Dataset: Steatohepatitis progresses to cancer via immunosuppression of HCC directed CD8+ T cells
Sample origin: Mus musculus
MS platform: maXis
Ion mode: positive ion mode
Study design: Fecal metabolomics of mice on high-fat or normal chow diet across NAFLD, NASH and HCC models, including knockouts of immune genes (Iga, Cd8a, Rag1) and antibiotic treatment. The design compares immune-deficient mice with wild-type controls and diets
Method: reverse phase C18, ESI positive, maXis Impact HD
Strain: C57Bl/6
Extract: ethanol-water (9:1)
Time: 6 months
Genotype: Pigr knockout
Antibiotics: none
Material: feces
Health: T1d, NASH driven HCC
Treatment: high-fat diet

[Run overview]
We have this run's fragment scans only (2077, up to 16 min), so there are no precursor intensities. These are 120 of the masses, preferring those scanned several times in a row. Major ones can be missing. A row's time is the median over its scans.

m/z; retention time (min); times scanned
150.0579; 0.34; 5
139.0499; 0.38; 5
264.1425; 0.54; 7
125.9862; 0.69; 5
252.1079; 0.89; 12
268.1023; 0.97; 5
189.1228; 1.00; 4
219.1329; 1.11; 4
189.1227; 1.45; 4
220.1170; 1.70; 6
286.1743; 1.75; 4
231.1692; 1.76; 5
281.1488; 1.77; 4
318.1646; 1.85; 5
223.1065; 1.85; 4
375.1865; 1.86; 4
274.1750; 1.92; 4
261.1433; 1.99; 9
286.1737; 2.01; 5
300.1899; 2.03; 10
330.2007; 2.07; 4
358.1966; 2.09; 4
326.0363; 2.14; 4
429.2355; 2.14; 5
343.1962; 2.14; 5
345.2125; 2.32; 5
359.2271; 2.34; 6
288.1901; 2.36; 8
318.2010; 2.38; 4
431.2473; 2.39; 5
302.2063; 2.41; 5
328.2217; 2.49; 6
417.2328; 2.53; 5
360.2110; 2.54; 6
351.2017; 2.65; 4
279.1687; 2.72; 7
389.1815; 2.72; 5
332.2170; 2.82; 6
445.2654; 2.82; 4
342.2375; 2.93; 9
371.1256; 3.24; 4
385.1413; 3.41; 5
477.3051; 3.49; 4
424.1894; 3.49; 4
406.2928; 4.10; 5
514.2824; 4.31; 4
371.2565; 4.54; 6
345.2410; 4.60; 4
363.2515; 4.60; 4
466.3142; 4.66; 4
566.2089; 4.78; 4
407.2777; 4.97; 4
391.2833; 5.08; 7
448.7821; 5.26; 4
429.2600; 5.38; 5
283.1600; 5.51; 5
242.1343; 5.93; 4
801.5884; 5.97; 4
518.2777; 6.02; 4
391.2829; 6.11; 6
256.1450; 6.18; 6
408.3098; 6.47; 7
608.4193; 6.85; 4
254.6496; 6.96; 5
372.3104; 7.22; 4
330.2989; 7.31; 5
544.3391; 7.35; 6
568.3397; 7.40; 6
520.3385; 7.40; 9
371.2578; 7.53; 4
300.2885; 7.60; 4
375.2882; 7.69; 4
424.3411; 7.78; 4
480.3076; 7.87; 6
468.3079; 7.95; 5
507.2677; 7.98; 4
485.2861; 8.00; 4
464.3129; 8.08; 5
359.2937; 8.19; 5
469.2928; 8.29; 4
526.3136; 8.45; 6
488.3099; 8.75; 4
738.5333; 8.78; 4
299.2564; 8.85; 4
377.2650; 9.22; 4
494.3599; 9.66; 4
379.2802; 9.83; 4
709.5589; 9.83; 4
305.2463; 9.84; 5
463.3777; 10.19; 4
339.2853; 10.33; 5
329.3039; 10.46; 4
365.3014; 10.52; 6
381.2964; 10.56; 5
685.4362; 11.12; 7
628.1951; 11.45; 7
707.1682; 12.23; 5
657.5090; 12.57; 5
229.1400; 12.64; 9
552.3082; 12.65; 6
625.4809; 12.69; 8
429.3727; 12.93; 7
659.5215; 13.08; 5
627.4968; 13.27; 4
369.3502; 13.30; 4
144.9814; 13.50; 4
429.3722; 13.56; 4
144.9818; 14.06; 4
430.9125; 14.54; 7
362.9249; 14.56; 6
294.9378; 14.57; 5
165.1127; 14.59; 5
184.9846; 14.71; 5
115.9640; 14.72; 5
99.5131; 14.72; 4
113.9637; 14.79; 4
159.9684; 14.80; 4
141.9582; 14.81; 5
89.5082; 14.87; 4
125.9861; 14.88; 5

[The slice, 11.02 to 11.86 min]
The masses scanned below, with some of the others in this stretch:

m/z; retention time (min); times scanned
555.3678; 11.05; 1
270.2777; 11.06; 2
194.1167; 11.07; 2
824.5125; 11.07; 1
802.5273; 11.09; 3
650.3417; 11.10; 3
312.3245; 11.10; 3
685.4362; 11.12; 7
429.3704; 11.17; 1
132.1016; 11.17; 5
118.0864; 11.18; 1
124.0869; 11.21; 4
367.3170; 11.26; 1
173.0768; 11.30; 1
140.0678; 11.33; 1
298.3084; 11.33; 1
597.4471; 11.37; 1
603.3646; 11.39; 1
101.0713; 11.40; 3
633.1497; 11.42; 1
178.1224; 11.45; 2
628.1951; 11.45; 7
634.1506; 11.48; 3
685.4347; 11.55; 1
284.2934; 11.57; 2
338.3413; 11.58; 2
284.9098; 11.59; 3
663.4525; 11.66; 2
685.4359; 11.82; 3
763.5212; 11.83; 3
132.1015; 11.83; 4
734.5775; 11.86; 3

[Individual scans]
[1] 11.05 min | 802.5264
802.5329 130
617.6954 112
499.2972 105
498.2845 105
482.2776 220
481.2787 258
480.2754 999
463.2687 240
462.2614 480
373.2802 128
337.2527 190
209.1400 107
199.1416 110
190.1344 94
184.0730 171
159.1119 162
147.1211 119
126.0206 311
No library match. Formula: undetermined.

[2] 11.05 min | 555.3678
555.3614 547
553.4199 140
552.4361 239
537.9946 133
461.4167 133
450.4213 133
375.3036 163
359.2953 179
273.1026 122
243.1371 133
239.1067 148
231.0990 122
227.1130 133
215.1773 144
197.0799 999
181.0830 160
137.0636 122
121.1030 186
Best ion formula, uncertain: C34H51O6+. Estimated probability 0.61.
Peak formulas, by exact mass: 197.0799 = C10H13O4+; 215.1773 = C16H23+; 231.0990 = C14H15O3+; 239.1067 = C16H15O2+; 243.1371 = C16H19O2+; 359.2953 = C24H39O2+; 375.3036 = C28H39+; 555.3614 = C34H51O6+ precursor

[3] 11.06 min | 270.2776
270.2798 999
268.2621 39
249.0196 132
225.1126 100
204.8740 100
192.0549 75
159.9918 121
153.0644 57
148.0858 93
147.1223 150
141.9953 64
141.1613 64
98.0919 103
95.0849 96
Best ion formula, uncertain: C17H36NO+. This scan alone may not settle the call.

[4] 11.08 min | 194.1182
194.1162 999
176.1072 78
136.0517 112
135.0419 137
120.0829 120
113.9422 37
Likely formula C11H15NO2 ([M+H]+, ion C11H16NO2+).

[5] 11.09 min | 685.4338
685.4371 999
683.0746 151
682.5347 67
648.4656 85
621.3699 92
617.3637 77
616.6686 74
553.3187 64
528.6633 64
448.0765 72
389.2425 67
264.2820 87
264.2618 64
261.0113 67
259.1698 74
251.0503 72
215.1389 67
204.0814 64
Best ion formula, uncertain: C42H63NaO4P+. Another ion of the same compound would help confirm this.

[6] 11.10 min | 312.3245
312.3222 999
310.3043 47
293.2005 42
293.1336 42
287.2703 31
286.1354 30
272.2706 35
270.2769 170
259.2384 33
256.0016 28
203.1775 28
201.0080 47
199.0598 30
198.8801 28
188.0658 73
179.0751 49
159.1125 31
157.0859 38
Best ion formula, uncertain: C20H42NO+. This scan alone may not settle the call.

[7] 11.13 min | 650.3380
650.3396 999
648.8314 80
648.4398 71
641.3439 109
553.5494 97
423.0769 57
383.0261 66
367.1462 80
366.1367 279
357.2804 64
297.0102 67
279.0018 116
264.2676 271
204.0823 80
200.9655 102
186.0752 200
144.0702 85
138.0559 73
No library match. Formula: undetermined.

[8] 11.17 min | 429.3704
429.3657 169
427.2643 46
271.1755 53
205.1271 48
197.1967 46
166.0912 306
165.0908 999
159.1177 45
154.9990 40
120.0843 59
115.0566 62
Ion formula C29H49O2+; adduct and structure open. This scan alone may not settle the call. Estimated probability 0.97.
Peak formulas, by exact mass: 159.1177 = C12H15+; 165.0908 = C10H13O2+

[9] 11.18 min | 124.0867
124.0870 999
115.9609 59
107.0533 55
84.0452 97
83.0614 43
Best ion formula, uncertain: C6H10N3+. This scan alone may not settle the call.

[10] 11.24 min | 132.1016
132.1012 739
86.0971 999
[M+H]+ of C6H13NO2; a weak lead is Leucine, CC(C)CC(N)C(=O)O or something close to it. Estimated probability 0.63. Likely class: Carboxylic acids and derivatives.
Peak formulas, by exact mass: 86.0971 = C5H12N+ loss of CH2O2; 132.1012 = C6H14NO2+ precursor

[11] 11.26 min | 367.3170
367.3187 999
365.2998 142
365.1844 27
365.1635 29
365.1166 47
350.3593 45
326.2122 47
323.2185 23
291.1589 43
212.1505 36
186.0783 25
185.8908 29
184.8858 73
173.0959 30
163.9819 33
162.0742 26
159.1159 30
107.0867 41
Best ion formula, uncertain: C21H44NaO3+. This scan alone may not settle the call.

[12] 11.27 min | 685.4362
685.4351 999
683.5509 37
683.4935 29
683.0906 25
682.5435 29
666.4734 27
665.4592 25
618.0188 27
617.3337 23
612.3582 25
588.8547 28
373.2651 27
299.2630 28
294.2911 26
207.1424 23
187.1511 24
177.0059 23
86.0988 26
Best ion formula, uncertain: C42H63NaO4P+. Another ion of the same compound would help confirm this.

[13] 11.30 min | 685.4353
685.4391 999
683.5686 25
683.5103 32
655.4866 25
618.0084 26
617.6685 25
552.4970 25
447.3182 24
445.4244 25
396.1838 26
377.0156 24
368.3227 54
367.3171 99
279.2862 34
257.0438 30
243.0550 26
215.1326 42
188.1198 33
Ion formula C42H63NaO4P+; adduct and structure open. Another ion of the same compound would help confirm this.

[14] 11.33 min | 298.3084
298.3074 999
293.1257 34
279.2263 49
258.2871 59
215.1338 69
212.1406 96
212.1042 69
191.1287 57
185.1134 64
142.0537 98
Best ion formula, uncertain: C19H40NO+.

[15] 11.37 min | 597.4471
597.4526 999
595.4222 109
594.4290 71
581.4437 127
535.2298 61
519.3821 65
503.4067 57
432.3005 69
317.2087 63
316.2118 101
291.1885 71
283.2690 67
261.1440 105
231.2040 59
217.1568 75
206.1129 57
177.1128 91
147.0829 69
Best ion formula, uncertain: C38H61O5+. This scan alone may not settle the call.

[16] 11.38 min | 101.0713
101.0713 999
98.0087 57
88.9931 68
Best ion formula, uncertain: C4H9N2O+.

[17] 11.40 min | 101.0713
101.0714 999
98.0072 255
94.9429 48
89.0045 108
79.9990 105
Best ion formula, uncertain: C4H9N2O+.

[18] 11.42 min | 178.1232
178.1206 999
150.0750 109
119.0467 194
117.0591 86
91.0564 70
Ion formula C11H16NO+; adduct and structure open. This scan alone may not settle the call.

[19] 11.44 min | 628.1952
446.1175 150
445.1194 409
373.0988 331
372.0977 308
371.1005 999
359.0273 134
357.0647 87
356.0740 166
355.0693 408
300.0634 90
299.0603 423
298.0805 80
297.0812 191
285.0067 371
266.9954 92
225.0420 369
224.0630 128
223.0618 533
Likely siloxane background ion. Estimated probability 0.95.

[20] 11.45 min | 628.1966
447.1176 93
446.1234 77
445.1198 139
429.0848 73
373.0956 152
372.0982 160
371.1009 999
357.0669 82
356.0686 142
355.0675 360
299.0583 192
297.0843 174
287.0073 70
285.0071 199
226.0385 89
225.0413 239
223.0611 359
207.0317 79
Likely siloxane background ion. Estimated probability 0.95.

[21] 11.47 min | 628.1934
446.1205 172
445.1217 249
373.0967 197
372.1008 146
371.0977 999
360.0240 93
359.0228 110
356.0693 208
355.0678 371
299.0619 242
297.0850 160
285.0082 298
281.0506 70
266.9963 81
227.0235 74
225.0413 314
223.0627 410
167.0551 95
Likely siloxane background ion. Estimated probability 0.95.

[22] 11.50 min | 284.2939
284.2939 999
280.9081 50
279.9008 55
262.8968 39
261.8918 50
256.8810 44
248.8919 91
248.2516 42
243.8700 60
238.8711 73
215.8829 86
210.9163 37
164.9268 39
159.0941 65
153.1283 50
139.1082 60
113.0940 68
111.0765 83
Best ion formula, uncertain: C18H38NO+.

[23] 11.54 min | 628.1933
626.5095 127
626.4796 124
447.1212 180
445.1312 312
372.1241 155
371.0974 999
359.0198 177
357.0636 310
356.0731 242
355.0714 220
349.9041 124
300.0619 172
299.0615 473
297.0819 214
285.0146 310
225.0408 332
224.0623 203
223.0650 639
Likely siloxane background ion. This scan alone may not settle the call. Estimated probability 0.93.

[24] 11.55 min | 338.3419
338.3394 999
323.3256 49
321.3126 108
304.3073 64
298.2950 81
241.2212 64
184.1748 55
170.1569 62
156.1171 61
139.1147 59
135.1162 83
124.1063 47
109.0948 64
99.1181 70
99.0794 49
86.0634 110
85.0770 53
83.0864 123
Best ion formula, uncertain: C22H44NO+.

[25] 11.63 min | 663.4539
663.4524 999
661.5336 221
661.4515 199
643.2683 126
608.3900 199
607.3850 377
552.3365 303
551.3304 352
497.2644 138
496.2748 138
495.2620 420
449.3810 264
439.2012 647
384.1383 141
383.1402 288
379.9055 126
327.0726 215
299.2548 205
Likely formula C42H63O4P ([M+H]+, ion C42H64O4P+).

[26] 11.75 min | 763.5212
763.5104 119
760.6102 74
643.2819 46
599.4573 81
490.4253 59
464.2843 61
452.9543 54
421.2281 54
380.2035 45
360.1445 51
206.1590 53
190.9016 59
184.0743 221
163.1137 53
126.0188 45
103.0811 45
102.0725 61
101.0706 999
Probably PS 33:2, C39H72NO10P, as [M+NH4]+. Estimated probability 0.75.
Peak formulas, by exact mass: 101.0706 = C4H9N2O+; 126.0188 = C5H4NO3+; 360.1445 = C19H22NO6+; 421.2281 = C15H38N2O9P+; 490.4253 = C31H56NO3+

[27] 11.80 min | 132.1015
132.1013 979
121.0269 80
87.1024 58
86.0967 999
[M+H]+ of C6H13NO2; a weak lead is Leucine, CC(C)CC(N)C(=O)O or something close to it. Estimated probability 0.60. Likely class: Carboxylic acids and derivatives.
Peak formulas, by exact mass: 86.0967 = C5H12N+ loss of CH2O2; 132.1013 = C6H14NO2+ precursor

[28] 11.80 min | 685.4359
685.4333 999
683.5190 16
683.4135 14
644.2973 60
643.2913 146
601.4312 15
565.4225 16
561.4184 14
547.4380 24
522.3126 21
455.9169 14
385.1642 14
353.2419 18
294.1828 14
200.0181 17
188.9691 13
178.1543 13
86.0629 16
Ion formula C42H63NaO4P+; adduct and structure open. Another ion of the same compound would help confirm this.

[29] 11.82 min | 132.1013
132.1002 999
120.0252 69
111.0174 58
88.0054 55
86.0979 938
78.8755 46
Best ion formula, uncertain: C6H14NO2+. This scan alone may not settle the call.

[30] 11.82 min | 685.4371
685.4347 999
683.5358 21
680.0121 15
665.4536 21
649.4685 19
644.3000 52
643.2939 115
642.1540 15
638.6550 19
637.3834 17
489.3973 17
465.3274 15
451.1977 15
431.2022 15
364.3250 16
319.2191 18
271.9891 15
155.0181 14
Ion formula C42H63NaO4P+; adduct and structure open. Another ion of the same compound would help confirm this.

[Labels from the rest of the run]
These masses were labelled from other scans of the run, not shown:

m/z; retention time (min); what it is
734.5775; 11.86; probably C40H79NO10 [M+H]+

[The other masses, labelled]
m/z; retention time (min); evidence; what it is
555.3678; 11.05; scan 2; tentatively C34H51O6+
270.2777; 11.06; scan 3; tentatively C17H36NO+
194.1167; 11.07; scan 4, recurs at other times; probably C11H15NO2 [M+H]+ (perhaps background, or a peak's tail)
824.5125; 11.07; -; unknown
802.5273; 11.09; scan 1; unknown
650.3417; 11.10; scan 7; unknown
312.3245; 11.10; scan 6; tentatively C20H42NO+
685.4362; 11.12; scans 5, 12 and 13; tentatively C42H63NaO4P+
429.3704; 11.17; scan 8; probably C29H49O2+
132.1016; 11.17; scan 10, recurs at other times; tentatively Leucine or an isomer, C6H13NO2 [M+H]+ (perhaps background, or a peak's tail)
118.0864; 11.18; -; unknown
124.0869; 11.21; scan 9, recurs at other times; tentatively C6H10N3+ (perhaps background, or a peak's tail)
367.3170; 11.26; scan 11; tentatively C21H44NaO3+
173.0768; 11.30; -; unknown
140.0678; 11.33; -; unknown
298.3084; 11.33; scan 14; tentatively C19H40NO+
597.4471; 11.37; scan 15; tentatively C38H61O5+
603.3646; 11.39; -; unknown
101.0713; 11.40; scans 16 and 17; tentatively C4H9N2O+
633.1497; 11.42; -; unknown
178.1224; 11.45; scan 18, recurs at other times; probably C11H16NO+ (perhaps background, or a peak's tail)
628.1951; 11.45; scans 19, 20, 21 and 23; probably a siloxane background ion
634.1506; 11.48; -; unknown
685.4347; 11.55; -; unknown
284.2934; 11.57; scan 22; tentatively C18H38NO+
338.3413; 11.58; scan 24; tentatively C22H44NO+
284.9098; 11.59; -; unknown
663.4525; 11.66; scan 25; probably C42H63O4P [M+H]+
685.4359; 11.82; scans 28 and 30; probably C42H63NaO4P+
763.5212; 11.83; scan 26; likely PS 33:2, C39H72NO10P [M+NH4]+
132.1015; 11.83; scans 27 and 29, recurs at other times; tentatively Leucine or an isomer, C6H13NO2 [M+H]+ (perhaps background, or a peak's tail)